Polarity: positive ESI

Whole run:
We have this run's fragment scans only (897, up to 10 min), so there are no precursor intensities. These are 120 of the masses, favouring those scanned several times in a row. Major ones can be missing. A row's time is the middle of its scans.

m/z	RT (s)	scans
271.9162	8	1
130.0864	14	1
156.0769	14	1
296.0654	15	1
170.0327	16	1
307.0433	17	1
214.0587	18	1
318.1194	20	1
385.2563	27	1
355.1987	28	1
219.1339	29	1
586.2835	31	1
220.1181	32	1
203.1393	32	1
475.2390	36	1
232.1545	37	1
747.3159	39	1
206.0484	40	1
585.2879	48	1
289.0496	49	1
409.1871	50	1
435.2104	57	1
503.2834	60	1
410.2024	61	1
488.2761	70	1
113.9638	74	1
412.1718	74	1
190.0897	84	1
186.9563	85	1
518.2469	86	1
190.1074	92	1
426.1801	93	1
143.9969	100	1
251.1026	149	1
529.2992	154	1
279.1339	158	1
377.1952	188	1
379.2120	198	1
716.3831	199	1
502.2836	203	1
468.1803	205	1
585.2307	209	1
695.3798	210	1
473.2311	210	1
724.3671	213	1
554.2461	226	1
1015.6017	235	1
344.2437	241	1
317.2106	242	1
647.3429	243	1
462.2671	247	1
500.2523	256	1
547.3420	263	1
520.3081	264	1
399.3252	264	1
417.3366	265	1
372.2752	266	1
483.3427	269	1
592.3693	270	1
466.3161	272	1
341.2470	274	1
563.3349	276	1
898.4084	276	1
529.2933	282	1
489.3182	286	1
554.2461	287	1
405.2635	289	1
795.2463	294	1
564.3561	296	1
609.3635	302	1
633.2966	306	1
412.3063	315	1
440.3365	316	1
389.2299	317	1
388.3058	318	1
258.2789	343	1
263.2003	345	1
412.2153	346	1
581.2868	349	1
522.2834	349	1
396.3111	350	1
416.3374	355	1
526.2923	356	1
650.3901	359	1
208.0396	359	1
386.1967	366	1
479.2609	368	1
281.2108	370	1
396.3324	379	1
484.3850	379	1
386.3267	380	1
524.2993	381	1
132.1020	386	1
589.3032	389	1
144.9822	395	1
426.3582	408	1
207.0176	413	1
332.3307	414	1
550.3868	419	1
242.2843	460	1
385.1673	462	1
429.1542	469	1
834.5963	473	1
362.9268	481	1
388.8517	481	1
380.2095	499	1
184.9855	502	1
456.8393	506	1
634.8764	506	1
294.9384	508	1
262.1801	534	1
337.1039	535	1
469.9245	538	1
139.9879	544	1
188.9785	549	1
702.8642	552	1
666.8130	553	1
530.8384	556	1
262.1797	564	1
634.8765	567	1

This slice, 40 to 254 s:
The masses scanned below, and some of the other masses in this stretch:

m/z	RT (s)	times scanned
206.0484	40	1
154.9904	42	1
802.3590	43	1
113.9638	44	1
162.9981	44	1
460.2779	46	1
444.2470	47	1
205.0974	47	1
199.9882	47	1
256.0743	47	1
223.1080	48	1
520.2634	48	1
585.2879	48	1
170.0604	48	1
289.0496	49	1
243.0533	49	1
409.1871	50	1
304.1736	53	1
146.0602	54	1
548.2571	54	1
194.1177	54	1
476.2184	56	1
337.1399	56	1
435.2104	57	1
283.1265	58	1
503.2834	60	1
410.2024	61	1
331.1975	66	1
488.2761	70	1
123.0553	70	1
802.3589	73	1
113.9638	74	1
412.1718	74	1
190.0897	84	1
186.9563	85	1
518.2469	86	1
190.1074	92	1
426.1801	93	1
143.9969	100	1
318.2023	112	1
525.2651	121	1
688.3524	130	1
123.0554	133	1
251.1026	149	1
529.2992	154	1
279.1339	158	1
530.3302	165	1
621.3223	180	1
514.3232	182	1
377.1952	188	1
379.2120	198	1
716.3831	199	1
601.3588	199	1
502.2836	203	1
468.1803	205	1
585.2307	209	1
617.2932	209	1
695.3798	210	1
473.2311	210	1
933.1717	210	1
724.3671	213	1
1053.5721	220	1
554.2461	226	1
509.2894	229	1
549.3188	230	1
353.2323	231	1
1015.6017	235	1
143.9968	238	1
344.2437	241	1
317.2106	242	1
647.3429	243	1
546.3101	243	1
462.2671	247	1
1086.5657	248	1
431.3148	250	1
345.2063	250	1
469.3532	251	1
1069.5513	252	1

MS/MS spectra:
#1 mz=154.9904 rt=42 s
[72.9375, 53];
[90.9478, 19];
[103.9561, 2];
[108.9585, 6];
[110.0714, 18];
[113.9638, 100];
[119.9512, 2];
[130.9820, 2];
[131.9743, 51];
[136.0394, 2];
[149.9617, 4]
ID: Reads as inorganic or metal-containing ion.

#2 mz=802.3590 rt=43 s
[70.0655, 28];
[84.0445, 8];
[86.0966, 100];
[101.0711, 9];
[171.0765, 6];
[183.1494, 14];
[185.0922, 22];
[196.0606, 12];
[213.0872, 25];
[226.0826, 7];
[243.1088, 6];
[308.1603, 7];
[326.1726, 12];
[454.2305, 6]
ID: Likely formula C32H51N9O15 ([M+H]+, ion C32H52N9O15+).
Ranked candidates for C32H51N9O15 [M+H]+: CCC(C)C(NC(=O)C1CCCN1C(=O)C(N)CC(=O)O)C(=O)NC(CCC(N)=O)C(=O)NC(CC(N)=O)C(=O)NC(C(=O)NC(CC(=O)O)C(=O)O)C(C)O (in silico) (0.17); none of these (0.83)
Peak assignments: 308.1603 = C15H22N3O4+; 226.0826 = C9H12N3O4+; 213.0872 = C9H13N2O4+; 196.0606 = C9H10NO4+; 185.0922 = C8H13N2O3+; 183.1494 = C10H19N2O+; 171.0765 = C7H11N2O3+; 101.0711 = C4H9N2O+; 86.0966 = C5H12N+; 84.0445 = C4H6NO+; 70.0655 = C4H8N+

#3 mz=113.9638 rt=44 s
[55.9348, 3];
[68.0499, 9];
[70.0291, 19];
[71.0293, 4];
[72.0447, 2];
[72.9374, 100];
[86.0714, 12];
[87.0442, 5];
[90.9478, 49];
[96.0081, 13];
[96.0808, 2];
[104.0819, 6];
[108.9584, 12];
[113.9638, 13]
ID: Probably not a sample metabolite as such: iron adduct ion, FeC2H4NO+.

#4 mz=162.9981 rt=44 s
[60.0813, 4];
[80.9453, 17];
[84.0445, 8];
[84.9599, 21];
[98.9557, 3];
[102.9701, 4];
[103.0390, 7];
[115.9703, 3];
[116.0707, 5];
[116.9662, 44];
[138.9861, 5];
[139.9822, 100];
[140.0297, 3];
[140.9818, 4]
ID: Reads as inorganic or metal-containing ion. This scan alone may not settle the call.

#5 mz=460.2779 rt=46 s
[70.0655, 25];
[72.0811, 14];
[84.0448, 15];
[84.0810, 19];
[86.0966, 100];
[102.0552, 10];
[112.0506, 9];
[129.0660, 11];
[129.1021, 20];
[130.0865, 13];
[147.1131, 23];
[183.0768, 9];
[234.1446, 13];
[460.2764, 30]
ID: Likely formula C20H37N5O7 ([M+H]+, ion C20H38N5O7+). This scan alone may not settle the call.
Peak assignments: 460.2764 = precursor; 234.1446 = C9H20N3O4+; 183.0768 = C8H11N2O3+; 147.1131 = C6H15N2O2+; 130.0865 = C6H12NO2+; 129.1021 = C6H13N2O+; 129.0660 = C5H9N2O2+; 112.0506 = C4H6N3O+; 102.0552 = C4H8NO2+; 86.0966 = C5H12N+; 84.0810 = C5H10N+; 84.0448 = C4H6NO+; 72.0811 = C4H10N+; 70.0655 = C4H8N+

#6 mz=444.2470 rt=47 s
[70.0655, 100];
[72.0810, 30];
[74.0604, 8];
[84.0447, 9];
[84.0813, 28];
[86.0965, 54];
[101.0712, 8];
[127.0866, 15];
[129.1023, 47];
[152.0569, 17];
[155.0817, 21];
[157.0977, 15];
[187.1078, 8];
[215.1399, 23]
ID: Tentative composition C19H34N5O7+. This scan alone may not settle the call.
Peak assignments: 215.1399 = C10H19N2O3+; 187.1078 = C8H15N2O3+; 157.0977 = C7H13N2O2+; 155.0817 = C7H11N2O2+; 152.0569 = C5H6N5O+; 129.1023 = C6H13N2O+; 127.0866 = C6H11N2O+; 101.0712 = C4H9N2O+; 86.0965 = C5H12N+; 84.0813 = C5H10N+; 84.0447 = C4H6NO+; 74.0604 = C3H8NO+; 72.0810 = C4H10N+; 70.0655 = C4H8N+

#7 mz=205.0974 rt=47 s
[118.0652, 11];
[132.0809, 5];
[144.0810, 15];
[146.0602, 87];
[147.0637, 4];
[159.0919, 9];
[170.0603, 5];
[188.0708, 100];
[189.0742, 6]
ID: C11H12N2O2, seen as [M+H]+. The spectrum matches Tryptophan, C(=O)(O)C(N)Cc1c[nH]c2ccccc12 (MSI level 2). Alternative with the same formula: O=C(O)CNCc1c[nH]c2ccccc12. (Organoheterocyclic compounds > Indoles and derivatives).
Peak assignments: 188.0708 = C11H10NO2+ loss of NH3; 170.0603 = C11H8NO+ loss of H2O + NH3; 159.0919 = C10H11N2+ loss of CH2O2; 146.0602 = C9H8NO+ loss of C2H5NO; 144.0810 = C10H10N+ loss of CH3NO2; 132.0809 = C9H10N+ loss of C2H3NO2; 118.0652 = C8H8N+ loss of C3H5NO2

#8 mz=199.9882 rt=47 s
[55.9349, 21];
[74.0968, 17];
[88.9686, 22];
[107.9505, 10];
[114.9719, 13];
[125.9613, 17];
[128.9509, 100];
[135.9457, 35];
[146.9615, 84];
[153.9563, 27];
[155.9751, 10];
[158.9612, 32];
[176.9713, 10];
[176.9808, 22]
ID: Reads as inorganic or metal-containing ion.

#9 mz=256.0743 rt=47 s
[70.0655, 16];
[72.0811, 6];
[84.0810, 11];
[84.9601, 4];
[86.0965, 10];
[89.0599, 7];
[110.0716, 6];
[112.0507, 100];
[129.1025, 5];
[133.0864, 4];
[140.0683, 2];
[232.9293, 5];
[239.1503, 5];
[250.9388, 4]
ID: Tentative formulas, best first: C10H14N3O3S+ 0.09. Small ions: 129.1025 C6H13N2O+, 112.0507 C4H6N3O+, 110.0716 C5H8N3+, 89.0599 C4H9O2+, 86.0965 C5H12N+, 84.0810 C5H10N+, 72.0811 C4H10N+, 70.0655 C4H8N+. Possible markers: 70.0655 (proline immonium).

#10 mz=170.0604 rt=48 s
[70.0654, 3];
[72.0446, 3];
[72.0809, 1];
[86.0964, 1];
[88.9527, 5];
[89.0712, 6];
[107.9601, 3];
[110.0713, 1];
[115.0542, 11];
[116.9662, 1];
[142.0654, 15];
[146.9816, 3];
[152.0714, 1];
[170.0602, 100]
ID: Tentatively Indoleacrylic acid, O=C(O)C=Cc1c[nH]c2ccccc12 (C11H9NO2, [M+H-H2O]+).
Ranked candidates for C11H9NO2 [M+H-H2O]+: Indoleacrylic acid, O=C(O)C=Cc1c[nH]c2ccccc12 (0.51); 3-amino-2-naphthoic acid, Nc1cc2ccccc2cc1C(=O)O (0.09); none of these (0.40)
Peak assignments: 170.0602 = precursor; 142.0654 = C10H8N+ loss of CO; 115.0542 = C9H7+ loss of C2HNO

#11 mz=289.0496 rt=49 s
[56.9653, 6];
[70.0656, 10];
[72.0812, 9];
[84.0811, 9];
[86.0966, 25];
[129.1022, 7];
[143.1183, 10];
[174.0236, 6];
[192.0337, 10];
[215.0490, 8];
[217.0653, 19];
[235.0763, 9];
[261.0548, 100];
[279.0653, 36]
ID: Precursor loses CO to 261.0548. Small ions: 86.0966 C5H12N+, 84.0811 C5H10N+, 72.0812 C4H10N+, 70.0656 C4H8N+. Possible markers: 86.0966 (leucine or isoleucine immonium).

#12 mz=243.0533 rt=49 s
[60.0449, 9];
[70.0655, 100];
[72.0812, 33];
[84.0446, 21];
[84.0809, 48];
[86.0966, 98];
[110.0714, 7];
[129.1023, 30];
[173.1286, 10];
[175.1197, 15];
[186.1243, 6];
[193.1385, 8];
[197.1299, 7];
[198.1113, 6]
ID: Comes out with scan 7, and the two masses fit one molecule, C11H12N2O2, as [M+H]+ there and [M+K]+ here. That would make the ion C11H12KN2O2+.

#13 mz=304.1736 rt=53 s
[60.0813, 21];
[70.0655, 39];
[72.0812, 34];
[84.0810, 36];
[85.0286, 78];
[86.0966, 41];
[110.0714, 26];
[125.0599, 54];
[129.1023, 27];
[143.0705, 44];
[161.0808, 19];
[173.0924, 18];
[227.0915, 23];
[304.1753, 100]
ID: A weak lead: CAR 7:1;O2, C14H25NO6, [M+H]+.
Peak assignments: 304.1753 = precursor; 227.0915 = C11H15O5+; 161.0808 = C7H13O4+; 143.0705 = C7H11O3+; 125.0599 = C7H9O2+; 86.0966 = C5H12N+; 85.0286 = C4H5O2+; 84.0810 = C5H10N+; 72.0812 = C4H10N+; 70.0655 = C4H8N+; 60.0813 = C3H10N+

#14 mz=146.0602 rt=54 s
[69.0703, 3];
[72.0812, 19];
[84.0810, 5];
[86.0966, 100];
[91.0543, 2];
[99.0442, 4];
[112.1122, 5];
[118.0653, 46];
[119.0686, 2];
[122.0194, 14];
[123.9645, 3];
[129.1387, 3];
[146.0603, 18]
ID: Ion formula C9H8NO+; adduct and structure open. Some main peaks are unassigned, so the spectrum may be mixed.

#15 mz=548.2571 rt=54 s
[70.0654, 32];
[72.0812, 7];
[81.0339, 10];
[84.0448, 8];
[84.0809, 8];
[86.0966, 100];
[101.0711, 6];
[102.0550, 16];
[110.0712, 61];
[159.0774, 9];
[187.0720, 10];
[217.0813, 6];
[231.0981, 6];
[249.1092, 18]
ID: Likely formula C22H37N5O11 ([M+H]+, ion C22H38N5O11+). This scan alone may not settle the call.
Peak assignments: 249.1092 = C9H17N2O6+; 231.0981 = C9H15N2O5+; 217.0813 = C8H13N2O5+; 187.0720 = C7H11N2O4+; 159.0774 = C6H11N2O3+; 110.0712 = C5H8N3+; 102.0550 = C4H8NO2+; 101.0711 = C4H9N2O+; 86.0966 = C5H12N+; 84.0809 = C5H10N+; 84.0448 = C4H6NO+; 81.0339 = C5H5O+; 72.0812 = C4H10N+; 70.0654 = C4H8N+

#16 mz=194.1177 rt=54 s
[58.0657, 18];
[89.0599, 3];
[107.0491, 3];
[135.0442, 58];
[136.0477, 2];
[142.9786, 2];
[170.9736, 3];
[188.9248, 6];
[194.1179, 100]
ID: Tentatively (4-carboxyphenyl)methyl-trimethylazanium, C[N+](C)(C)Cc1ccc(C(=O)O)cc1 (C11H16NO2, [M]+).
Ranked candidates for C11H16NO2 [M]+: (4-carboxyphenyl)methyl-trimethylazanium, C[N+](C)(C)Cc1ccc(C(=O)O)cc1 (0.56); (3-carboxyphenyl)methyl-trimethylazanium, C[N+](C)(C)Cc1cccc(C(=O)O)c1 (0.06); none of these (0.38)
Peak assignments: 194.1179 = precursor; 135.0442 = C8H7O2+ loss of C3H9N; 107.0491 = C7H7O+ loss of C4H9NO; 58.0657 = C3H8N+

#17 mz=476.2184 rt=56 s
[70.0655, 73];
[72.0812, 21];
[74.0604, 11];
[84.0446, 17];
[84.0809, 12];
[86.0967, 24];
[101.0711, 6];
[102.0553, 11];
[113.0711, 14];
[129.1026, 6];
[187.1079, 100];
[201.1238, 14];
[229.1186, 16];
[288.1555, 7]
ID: Tentative formulas, best first: C27H30N3O5+ 0.40. Small ions: 129.1026 C6H13N2O+, 113.0711 C5H9N2O+, 102.0553 C4H8NO2+, 101.0711 C4H9N2O+, 86.0967 C5H12N+, 84.0809 C5H10N+, 84.0446 C4H6NO+, 74.0604 C3H8NO+, 72.0812 C4H10N+, 70.0655 C4H8N+. Possible markers: 86.0967 (leucine or isoleucine immonium), 84.0446 (glutamate or glutamine fragment), 70.0655 (proline immonium).

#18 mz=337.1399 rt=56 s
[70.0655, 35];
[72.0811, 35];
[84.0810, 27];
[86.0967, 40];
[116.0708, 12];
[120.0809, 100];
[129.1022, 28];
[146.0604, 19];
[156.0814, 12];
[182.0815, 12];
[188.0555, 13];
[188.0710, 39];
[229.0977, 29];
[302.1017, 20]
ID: Likely formula C16H20N2O6 ([M+H]+, ion C16H21N2O6+). Likely class: Carboxylic acids and derivatives.
Peak assignments: 302.1017 = C16H16NO5+ loss of H2O + NH3; 229.0977 = C13H13N2O2+; 188.0710 = C11H10NO2+; 188.0555 = C7H10NO5+; 182.0815 = C9H12NO3+; 156.0814 = C11H10N+; 146.0604 = C9H8NO+; 129.1022 = C6H13N2O+; 120.0809 = C8H10N+; 116.0708 = C5H10NO2+; 86.0967 = C5H12N+; 84.0810 = C5H10N+; 72.0811 = C4H10N+; 70.0655 = C4H8N+

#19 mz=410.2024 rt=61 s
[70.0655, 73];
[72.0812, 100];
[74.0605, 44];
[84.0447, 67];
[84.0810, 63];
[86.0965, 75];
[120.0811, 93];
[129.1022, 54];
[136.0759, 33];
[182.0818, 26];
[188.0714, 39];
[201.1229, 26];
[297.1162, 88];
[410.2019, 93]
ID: Tentative composition C16H29N5NaO6+. Another ion of the same compound would help confirm this.
Peak assignments: 410.2019 = precursor; 297.1162 = C10H18N4NaO5+; 201.1229 = C9H17N2O3+; 188.0714 = C11H10NO2+; 182.0818 = C9H12NO3+; 136.0759 = C8H10NO+; 129.1022 = C6H13N2O+; 120.0811 = C8H10N+; 86.0965 = C5H12N+; 84.0810 = C5H10N+; 84.0447 = C4H6NO+; 74.0605 = C3H8NO+; 72.0812 = C4H10N+; 70.0655 = C4H8N+

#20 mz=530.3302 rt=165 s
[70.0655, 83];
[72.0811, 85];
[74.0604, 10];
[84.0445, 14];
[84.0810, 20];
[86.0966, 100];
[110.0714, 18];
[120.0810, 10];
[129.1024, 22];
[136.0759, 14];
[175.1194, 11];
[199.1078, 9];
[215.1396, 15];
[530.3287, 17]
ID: Tentative composition C23H44N7O7+.
Peak assignments: 530.3287 = precursor; 215.1396 = C10H19N2O3+; 199.1078 = C9H15N2O3+; 175.1194 = C6H15N4O2+; 136.0759 = C8H10NO+; 129.1024 = C6H13N2O+; 120.0810 = C8H10N+; 110.0714 = C5H8N3+; 86.0966 = C5H12N+; 84.0810 = C5H10N+; 84.0445 = C4H6NO+; 74.0604 = C3H8NO+; 72.0811 = C4H10N+; 70.0655 = C4H8N+

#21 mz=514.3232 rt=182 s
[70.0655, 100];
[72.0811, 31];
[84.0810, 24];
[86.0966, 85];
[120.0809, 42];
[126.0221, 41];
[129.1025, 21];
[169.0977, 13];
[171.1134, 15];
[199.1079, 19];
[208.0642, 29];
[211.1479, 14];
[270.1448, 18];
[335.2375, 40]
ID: Tentative composition C24H44N5O7+. This spectrum alone may not be enough to confirm it.
Peak assignments: 335.2375 = C22H29N3+•; 270.1448 = C12H20N3O4+; 211.1479 = C16H19+; 208.0642 = C13H8N2O+•; 199.1079 = C9H15N2O3+; 171.1134 = C8H15N2O2+; 169.0977 = C8H13N2O2+; 129.1025 = C6H13N2O+; 120.0809 = C8H10N+; 86.0966 = C5H12N+; 84.0810 = C5H10N+; 72.0811 = C4H10N+; 70.0655 = C4H8N+

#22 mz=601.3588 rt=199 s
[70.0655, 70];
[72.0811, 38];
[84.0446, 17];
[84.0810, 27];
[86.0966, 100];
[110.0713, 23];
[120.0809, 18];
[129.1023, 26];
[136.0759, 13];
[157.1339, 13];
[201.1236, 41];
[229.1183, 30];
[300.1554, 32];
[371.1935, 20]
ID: Tentative composition C27H49N6O9+. This scan alone may not settle the call.
Peak assignments: 371.1935 = C16H27N4O6+; 300.1554 = C13H22N3O5+; 229.1183 = C10H17N2O4+; 201.1236 = C9H17N2O3+; 157.1339 = C8H17N2O+; 136.0759 = C8H10NO+; 129.1023 = C6H13N2O+; 120.0809 = C8H10N+; 110.0713 = C5H8N3+; 86.0966 = C5H12N+; 84.0810 = C5H10N+; 84.0446 = C4H6NO+; 72.0811 = C4H10N+; 70.0655 = C4H8N+

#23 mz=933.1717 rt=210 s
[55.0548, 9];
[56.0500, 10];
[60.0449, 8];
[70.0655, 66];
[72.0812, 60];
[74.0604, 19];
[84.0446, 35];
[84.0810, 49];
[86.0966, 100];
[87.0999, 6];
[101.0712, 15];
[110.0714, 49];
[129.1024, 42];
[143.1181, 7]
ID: Small ions: 143.1181 C7H15N2O+, 129.1024 C6H13N2O+, 110.0714 C5H8N3+, 101.0712 C4H9N2O+, 86.0966 C5H12N+, 84.0810 C5H10N+, 84.0446 C4H6NO+, 74.0604 C3H8NO+, 72.0812 C4H10N+, 70.0655 C4H8N+, 60.0449 C2H6NO+, 56.0500 C3H6N+, 55.0548 C4H7+. Possible markers: 110.0714 (histidine immonium), 86.0966 (leucine or isoleucine immonium), 84.0810 (lysine or pipecolate immonium).

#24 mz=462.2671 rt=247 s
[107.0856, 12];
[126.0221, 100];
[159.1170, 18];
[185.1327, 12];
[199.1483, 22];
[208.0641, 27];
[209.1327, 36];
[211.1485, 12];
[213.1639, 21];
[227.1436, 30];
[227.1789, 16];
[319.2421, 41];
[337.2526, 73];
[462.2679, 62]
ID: Tentative composition C26H40NO4S+. May be an in-source fragment.
Peak assignments: 462.2679 = precursor; 337.2526 = C24H33O+; 319.2421 = C24H31+; 227.1789 = C17H23+; 227.1436 = C16H19O+; 213.1639 = C16H21+; 211.1485 = C16H19+; 209.1327 = C16H17+; 208.0641 = C7H14NO4S+; 199.1483 = C15H19+; 185.1327 = C14H17+; 159.1170 = C12H15+; 126.0221 = C2H8NO3S+; 107.0856 = C8H11+

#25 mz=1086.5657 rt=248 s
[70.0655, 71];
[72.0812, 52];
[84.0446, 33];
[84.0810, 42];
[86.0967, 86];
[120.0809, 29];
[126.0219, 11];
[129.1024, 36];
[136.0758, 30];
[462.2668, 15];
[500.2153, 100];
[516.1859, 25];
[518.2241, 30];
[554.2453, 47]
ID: Small ions: 136.0758 C8H10NO+, 129.1024 C6H13N2O+, 120.0809 C8H10N+, 86.0967 C5H12N+, 84.0810 C5H10N+, 84.0446 C4H6NO+, 72.0812 C4H10N+, 70.0655 C4H8N+. Possible markers: 136.0758 (tyrosine immonium), 120.0809 (phenylalanine immonium), 86.0967 (leucine or isoleucine immonium).

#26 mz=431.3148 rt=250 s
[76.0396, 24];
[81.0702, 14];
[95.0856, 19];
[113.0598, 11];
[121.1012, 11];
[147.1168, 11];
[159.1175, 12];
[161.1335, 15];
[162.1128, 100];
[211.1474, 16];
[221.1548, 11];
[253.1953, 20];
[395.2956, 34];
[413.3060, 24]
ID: Ion formula C27H43O4+; adduct and structure open. Likely class: Steroids and steroid derivatives.
Peak assignments: 413.3060 = C27H41O3+ loss of H2O; 395.2956 = C27H39O2+ loss of 2 H2O; 253.1953 = C19H25+; 221.1548 = C14H21O2+; 161.1335 = C12H17+; 159.1175 = C12H15+; 147.1168 = C11H15+; 121.1012 = C9H13+; 113.0598 = C6H9O2+; 95.0856 = C7H11+; 81.0702 = C6H9+

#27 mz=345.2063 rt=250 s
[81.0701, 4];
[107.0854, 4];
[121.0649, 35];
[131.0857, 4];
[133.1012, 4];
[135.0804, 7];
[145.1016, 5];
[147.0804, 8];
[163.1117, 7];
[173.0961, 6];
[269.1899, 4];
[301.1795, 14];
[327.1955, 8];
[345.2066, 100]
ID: [M+H]+ of C21H28O4; a weak lead is 21-hydroxypregn-4-ene-3,11,20-trione, CC12CCC(=O)C=C1CCC1C2C(=O)CC2(C)C(C(=O)CO)CCC12 or something close to it. Likely class: Steroids and steroid derivatives.
Ranked candidates for C21H28O4 [M+H]+: 21-hydroxypregn-4-ene-3,11,20-trione, CC12CCC(=O)C=C1CCC1C2C(=O)CC2(C)C(C(=O)CO)CCC12 (0.38); CC12C(=CC(=O)CC1O)CCC1C2=CCC2(C)C(C(=O)CO)CCC12 (0.11); Anecortave, CC12CCC(=O)C=C1CCC1C2=CCC2(C)C1CCC2(O)C(=O)CO (0.10); CC12CC3OC34C(CCC3=CC(=O)CCC34C)C1CCC2C(=O)CO (0.10); 18-Deoxyaldosterone, CC12CCC(=O)C=C1CCC1C2C2CC3(CO2)C(C(=O)CO)CCC13 (0.09); none of these (0.22)
Peak assignments: 345.2066 = precursor; 327.1955 = C21H27O3+ loss of H2O; 301.1795 = C19H25O3+ loss of C2H4O; 269.1899 = C19H25O+ loss of C2H4O3; 173.0961 = C12H13O+; 163.1117 = C11H15O+; 147.0804 = C10H11O+; 145.1016 = C11H13+; 135.0804 = C9H11O+; 133.1012 = C10H13+; 131.0857 = C10H11+; 121.0649 = C8H9O+; 107.0854 = C8H11+; 81.0701 = C6H9+

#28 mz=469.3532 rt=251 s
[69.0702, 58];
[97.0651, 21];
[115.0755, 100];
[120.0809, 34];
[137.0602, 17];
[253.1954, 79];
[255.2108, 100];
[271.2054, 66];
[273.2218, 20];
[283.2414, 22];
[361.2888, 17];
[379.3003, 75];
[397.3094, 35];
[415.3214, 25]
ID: Tentative formulas, best first: C28H45N4O2+ 0.21. Precursor loses 3 H2O to 415.3214. Small ions: 137.0602 C8H9O2+, 120.0809 C8H10N+, 115.0755 C6H11O2+, 97.0651 C6H9O+, 69.0702 C5H9+. Possible markers: 120.0809 (phenylalanine immonium).

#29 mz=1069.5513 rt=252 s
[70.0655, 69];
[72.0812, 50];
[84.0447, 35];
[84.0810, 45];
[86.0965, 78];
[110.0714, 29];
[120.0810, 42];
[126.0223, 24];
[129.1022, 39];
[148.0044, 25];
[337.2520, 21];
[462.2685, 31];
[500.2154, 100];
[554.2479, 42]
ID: Tentative composition C52H90KN2O14S2+. Another ion of the same compound would help confirm this.
Peak assignments: 148.0044 = C5H5KN2O+•; 129.1022 = C6H13N2O+; 126.0223 = C2H8NO3S+; 120.0810 = C8H10N+; 86.0965 = C5H12N+; 84.0810 = C5H10N+; 84.0447 = C4H6NO+; 72.0812 = C4H10N+; 70.0655 = C4H8N+

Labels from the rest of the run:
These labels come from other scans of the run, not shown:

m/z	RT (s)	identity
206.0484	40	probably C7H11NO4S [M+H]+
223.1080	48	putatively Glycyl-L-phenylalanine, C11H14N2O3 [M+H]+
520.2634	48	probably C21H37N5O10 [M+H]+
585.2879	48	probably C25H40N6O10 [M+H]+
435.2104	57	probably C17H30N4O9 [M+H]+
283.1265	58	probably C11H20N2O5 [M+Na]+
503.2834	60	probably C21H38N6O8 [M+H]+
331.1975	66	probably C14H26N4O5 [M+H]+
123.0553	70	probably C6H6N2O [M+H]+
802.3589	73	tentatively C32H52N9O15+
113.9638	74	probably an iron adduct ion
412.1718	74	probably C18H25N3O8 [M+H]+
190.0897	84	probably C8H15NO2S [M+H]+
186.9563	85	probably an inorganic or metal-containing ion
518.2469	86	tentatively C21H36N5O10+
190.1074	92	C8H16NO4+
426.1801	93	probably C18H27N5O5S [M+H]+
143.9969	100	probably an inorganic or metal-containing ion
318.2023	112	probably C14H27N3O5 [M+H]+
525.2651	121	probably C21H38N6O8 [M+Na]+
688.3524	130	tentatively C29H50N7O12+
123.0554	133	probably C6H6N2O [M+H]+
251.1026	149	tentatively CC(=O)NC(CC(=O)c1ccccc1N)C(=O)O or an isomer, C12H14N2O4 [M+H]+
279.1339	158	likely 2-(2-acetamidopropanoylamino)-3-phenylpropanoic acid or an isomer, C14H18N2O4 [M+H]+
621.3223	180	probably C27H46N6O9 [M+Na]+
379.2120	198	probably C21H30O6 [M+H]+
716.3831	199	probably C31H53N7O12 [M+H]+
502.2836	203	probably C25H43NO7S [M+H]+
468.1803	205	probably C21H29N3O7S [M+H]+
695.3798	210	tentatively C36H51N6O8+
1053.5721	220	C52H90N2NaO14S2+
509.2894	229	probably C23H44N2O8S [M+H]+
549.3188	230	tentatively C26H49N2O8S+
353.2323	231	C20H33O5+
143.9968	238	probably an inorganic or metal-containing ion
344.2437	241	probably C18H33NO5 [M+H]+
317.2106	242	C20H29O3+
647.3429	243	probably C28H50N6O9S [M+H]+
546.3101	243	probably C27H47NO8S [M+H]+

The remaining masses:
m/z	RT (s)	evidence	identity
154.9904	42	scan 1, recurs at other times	probably an inorganic or metal-containing ion (perhaps background, or a peak's tail)
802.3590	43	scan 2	probably C32H51N9O15 [M+H]+
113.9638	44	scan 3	probably an iron adduct ion
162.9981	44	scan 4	probably an inorganic or metal-containing ion
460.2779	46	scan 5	probably C20H37N5O7 [M+H]+
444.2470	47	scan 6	tentatively C19H34N5O7+
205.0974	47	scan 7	putatively Tryptophan or an isomer, C11H12N2O2 [M+H]+
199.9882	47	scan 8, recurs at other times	probably an inorganic or metal-containing ion (perhaps background, or a peak's tail)
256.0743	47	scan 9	unassigned
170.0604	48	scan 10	tentatively Indoleacrylic acid, C11H9NO2 [M+H-H2O]+
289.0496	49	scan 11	unassigned
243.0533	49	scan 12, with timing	probably [M+K]+ of the molecule that gives 205.0974 (putatively Tryptophan or an isomer)
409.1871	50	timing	probably [2M+H]+ of the molecule that gives 205.0974 (putatively Tryptophan or an isomer)
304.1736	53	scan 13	tentatively CAR 7:1;O2, C14H25NO6 [M+H]+
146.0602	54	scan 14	probably C9H8NO+ (the spectrum may be mixed)
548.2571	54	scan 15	probably C22H37N5O11 [M+H]+
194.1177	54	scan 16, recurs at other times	tentatively (4-carboxyphenyl)methyl-trimethylazanium, C11H16NO2 [M]+, usually a lab contaminant (perhaps background, or a peak's tail)
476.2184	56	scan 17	unassigned
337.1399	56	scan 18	probably C16H20N2O6 [M+H]+
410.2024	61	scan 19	tentatively C16H29N5NaO6+
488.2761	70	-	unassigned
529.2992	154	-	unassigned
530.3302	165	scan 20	tentatively C23H44N7O7+
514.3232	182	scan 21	tentatively C24H44N5O7+
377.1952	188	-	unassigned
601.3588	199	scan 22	tentatively C27H49N6O9+
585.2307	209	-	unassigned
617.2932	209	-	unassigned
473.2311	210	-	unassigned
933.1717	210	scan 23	unassigned
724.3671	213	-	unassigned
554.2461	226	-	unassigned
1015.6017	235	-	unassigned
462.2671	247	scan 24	tentatively C26H40NO4S+
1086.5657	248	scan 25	unassigned
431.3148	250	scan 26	C27H43O4+
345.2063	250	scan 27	tentatively 21-hydroxypregn-4-ene-3,11,20-trione or an isomer, C21H28O4 [M+H]+
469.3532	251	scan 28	unassigned
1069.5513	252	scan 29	tentatively C52H90KN2O14S2+

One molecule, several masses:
- At 47 s, 3 masses probably come from one molecule, putatively Tryptophan or an isomer (C11H12N2O2): 205.0974 [M+H]+, 243.0533 [M+K]+ and 409.1871 [2M+H]+.